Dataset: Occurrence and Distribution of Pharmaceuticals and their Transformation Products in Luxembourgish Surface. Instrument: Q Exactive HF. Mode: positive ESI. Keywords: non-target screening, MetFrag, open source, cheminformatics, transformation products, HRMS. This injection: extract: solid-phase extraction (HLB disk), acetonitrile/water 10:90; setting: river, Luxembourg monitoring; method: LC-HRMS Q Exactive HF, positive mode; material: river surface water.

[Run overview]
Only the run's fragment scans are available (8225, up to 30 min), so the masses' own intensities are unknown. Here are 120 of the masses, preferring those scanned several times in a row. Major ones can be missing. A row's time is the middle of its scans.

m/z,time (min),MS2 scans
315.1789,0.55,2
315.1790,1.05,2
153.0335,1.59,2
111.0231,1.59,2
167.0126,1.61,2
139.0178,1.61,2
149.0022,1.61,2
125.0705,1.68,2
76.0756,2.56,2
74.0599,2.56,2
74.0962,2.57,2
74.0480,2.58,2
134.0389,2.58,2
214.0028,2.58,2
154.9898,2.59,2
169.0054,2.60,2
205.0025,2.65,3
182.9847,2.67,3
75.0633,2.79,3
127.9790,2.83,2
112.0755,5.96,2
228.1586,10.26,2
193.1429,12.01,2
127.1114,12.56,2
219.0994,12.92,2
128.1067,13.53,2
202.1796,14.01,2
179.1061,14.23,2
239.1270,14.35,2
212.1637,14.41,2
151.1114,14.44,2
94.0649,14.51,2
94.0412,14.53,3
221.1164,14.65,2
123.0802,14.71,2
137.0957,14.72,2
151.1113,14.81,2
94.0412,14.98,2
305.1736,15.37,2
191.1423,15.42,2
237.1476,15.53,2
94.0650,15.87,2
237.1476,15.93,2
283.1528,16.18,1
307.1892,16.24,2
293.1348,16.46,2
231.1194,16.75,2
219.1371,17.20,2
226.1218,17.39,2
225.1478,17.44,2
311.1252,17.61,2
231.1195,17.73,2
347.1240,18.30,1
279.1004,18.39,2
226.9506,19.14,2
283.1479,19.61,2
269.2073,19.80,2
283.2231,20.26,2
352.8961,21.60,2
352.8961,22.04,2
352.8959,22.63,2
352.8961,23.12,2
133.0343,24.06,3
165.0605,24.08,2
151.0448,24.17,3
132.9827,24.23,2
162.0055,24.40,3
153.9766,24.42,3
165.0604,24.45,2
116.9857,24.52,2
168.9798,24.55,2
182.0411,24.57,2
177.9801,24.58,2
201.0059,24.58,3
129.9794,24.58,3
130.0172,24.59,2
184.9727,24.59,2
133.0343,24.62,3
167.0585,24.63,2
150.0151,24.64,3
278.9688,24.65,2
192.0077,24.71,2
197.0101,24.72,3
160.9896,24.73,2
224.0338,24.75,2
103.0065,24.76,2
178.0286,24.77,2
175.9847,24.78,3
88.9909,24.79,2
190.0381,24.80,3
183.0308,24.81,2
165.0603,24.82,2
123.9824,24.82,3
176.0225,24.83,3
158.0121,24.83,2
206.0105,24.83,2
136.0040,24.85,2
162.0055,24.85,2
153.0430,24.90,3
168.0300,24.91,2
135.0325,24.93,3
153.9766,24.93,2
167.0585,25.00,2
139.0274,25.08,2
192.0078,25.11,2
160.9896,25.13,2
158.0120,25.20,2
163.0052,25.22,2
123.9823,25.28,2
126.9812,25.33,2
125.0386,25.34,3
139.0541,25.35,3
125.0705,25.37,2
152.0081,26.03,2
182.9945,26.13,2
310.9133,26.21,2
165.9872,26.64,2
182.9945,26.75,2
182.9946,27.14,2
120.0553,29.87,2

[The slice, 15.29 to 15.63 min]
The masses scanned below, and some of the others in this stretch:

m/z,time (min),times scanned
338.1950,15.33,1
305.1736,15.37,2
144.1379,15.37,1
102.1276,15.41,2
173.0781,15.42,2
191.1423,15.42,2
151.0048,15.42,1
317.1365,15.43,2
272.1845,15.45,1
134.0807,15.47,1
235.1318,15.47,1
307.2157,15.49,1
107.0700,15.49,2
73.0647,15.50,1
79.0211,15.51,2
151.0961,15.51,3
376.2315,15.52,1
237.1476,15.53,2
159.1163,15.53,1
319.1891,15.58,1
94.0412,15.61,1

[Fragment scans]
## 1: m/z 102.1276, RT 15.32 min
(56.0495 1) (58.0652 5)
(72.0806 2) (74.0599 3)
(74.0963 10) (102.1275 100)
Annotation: [M+H]+ of C6H15N; best candidate, uncertain: Triethylamine, CCN(CC)CC. (p = 0.69). Class: Organonitrogen compounds.
Peak assignments: 58.0652 = C3H8N+; 72.0806 = C4H10N+; 74.0963 = C4H12N+; 102.1275 = C6H16N+ (precursor)
Ranked candidates for C6H15N [M+H]+: Triethylamine, CCN(CC)CC (69%); hexylamine, CCCCCCN (5%); none of these (26%)

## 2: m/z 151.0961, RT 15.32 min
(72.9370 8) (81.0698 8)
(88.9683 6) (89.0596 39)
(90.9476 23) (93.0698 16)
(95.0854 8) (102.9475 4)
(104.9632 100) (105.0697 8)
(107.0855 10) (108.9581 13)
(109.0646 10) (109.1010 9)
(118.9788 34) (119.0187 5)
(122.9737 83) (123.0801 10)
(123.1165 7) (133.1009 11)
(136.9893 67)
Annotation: Ion C6H15O4+, likely [M+H]+ of C6H14O4; structure open. Some main peaks are unassigned, so the spectrum may be mixed.

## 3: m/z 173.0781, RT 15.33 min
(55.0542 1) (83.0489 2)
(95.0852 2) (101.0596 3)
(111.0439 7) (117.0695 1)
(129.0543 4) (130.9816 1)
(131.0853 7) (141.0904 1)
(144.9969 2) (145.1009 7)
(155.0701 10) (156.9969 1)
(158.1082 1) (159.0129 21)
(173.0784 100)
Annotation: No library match. Formula: undetermined. Small ions: 129.0543 C6H9O3+, 101.0596 C5H9O2+.

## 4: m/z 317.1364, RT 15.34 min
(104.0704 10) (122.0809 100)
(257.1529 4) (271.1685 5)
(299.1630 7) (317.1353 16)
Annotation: Tentative composition C16H22NaO5+. This ion alone may not settle the call. Some main peaks are unassigned, so the spectrum may be mixed.

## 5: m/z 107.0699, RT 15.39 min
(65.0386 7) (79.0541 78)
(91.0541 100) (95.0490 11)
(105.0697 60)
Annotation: The ion is C4H11O3+. A better scan would help confirm this.

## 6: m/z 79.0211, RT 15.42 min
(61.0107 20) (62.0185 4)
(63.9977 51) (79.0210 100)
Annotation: Best structure, with high confidence: Dimethyl sulfoxide, C[S+](C)[O-] (C2H6OS, [M+H]+). (p = 0.90).
Peak assignments: 61.0107 = C2H5S+; 79.0210 = C2H7OS+ (precursor)
Ranked candidates for C2H6OS [M+H]+: Dimethyl sulfoxide, C[S+](C)[O-] (90%); none of these (10%)

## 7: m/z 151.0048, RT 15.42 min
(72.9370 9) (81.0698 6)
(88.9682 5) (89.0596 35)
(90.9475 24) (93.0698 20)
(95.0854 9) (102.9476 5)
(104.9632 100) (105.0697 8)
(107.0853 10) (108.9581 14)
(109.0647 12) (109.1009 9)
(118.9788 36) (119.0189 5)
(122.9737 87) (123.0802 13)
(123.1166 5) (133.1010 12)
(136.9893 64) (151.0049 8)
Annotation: Likely inorganic or metal-containing ion. (p = 0.80)

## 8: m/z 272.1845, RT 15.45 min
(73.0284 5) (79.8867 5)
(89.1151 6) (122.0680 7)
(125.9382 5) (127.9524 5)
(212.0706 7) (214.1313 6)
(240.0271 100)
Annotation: Tentative composition C14H26NO4+. A better scan would help confirm this. Some main peaks are unassigned, so the spectrum may be mixed.

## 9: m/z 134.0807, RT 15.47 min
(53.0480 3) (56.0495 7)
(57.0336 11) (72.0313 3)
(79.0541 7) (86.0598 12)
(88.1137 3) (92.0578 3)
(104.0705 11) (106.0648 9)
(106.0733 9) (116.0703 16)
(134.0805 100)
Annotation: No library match. Formula candidates: C5H12NO3+ 0.96. The first would be C5H11NO3 as [M+H]+. If C5H12NO3+: peaks explained: 116.0703 C5H10NO2+, 104.0705 C4H10NO2+, 86.0598 C4H8NO+, 57.0336 C3H5O+, 56.0495 C3H6N+. Precursor loses H2O to 116.0703, CH2O to 104.0705.

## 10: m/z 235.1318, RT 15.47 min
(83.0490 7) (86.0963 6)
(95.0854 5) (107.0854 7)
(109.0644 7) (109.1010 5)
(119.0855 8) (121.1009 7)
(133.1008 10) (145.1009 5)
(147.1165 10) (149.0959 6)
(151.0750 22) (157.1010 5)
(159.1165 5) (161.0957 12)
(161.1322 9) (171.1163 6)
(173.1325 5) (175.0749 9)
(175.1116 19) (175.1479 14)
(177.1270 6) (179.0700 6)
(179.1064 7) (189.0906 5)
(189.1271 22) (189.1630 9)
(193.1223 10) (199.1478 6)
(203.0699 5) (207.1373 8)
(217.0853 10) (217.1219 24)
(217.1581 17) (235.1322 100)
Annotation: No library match. Formula: undetermined. Precursor loses H2O to 217.1219, C2H2O to 193.1223, CH2O2 to 189.1271, C2H4O2 to 175.1116. Small ions: 173.1325 C13H17+, 171.1163 C13H15+, 161.1322 C12H17+, 159.1165 C12H15+, 157.1010 C12H13+, 149.0959 C10H13O+, 147.1165 C11H15+, 145.1009 C11H13+, 133.1008 C10H13+, 121.1009 C9H13+, 119.0855 C9H11+, 109.1010 C8H13+, 109.0644 C7H9O+, 107.0854 C8H11+, 95.0854 C7H11+, 86.0963 C5H12N+, 83.0490 C5H7O+. Often a marker: 86.0963 (leucine or isoleucine immonium); isomers are possible.

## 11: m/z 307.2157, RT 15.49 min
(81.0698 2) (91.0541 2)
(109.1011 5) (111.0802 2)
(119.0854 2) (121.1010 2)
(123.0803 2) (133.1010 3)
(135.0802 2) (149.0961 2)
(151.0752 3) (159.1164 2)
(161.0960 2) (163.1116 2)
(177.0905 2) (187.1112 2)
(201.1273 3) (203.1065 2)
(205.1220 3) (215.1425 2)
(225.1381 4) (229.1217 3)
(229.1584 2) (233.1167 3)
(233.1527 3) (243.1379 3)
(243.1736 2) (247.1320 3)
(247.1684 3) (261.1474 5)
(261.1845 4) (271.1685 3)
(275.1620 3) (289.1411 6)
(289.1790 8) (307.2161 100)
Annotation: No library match. Formula: undetermined. Small ions: 159.1164 C12H15+, 133.1010 C10H13+, 121.1010 C9H13+, 119.0854 C9H11+, 109.1011 C8H13+, 91.0541 C7H7+, 81.0698 C6H9+. Often a marker: 91.0541 (benzyl or tropylium); isomers are possible.

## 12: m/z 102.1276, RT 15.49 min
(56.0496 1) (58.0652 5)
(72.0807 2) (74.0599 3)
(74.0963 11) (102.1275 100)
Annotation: [M+H]+ of C6H15N, probably Triethylamine, CCN(CC)CC. (p = 0.77). Class: Organonitrogen compounds.
Peak assignments: 58.0652 = C3H8N+; 72.0807 = C4H10N+; 74.0963 = C4H12N+; 102.1275 = C6H16N+ (precursor)
Ranked candidates for C6H15N [M+H]+: Triethylamine, CCN(CC)CC (77%); none of these (23%)

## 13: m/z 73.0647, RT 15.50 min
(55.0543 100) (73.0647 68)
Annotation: Ion C4H9O+, likely [M+H]+ of C4H8O; structure open. (p = 0.95). Class: Organooxygen compounds.
Peak assignments: 55.0543 = C4H7+; 73.0647 = C4H9O+ (precursor)
Ranked candidates for C4H8O [M+H]+: Butanone, CCC(C)=O (47%); 2-methylpropanal, CC(C)C=O (11%); none of these (42%)

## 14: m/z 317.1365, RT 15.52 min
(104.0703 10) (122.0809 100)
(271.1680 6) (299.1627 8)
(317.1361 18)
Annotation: Tentative composition C16H22NaO5+. This ion alone may not settle the call. Some main peaks are unassigned, so the spectrum may be mixed.

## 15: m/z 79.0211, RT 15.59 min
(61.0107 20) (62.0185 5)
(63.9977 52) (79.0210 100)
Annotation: Best structure, with high confidence: Dimethyl sulfoxide, C[S+](C)[O-] (C2H6OS, [M+H]+). (p = 0.90).
Peak assignments: 61.0107 = C2H5S+; 79.0210 = C2H7OS+ (precursor)
Ranked candidates for C2H6OS [M+H]+: Dimethyl sulfoxide, C[S+](C)[O-] (90%); none of these (10%)

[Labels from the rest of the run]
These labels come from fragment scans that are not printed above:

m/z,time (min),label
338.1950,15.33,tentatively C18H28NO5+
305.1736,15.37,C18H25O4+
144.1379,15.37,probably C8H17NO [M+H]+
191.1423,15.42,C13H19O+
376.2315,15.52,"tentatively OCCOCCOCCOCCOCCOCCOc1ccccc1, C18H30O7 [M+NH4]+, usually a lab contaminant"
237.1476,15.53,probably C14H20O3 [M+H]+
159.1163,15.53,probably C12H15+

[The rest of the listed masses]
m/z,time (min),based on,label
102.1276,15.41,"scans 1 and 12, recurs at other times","likely Triethylamine, C6H15N [M+H]+, usually a lab contaminant (perhaps background, or a peak's tail)"
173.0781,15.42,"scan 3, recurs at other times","no label (perhaps background, or a peak's tail)"
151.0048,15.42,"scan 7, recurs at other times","probably an inorganic or metal-containing ion (perhaps background, or a peak's tail)"
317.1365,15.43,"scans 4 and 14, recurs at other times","tentatively C16H22NaO5+ (the spectrum may be mixed) (perhaps background, or a peak's tail)"
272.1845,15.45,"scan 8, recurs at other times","tentatively C14H26NO4+ (the spectrum may be mixed) (perhaps background, or a peak's tail)"
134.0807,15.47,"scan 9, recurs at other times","no label (perhaps background, or a peak's tail)"
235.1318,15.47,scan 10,no label
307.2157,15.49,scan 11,no label
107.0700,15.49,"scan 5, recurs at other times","probably C4H11O3+ (perhaps background, or a peak's tail)"
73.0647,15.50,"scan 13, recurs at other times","probably C4H8O [M+H]+ (perhaps background, or a peak's tail)"
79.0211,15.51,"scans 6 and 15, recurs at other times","Dimethyl sulfoxide, C2H6OS [M+H]+, usually a lab contaminant (perhaps background, or a peak's tail)"
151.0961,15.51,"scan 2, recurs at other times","probably C6H14O4 [M+H]+ (the spectrum may be mixed) (perhaps background, or a peak's tail)"
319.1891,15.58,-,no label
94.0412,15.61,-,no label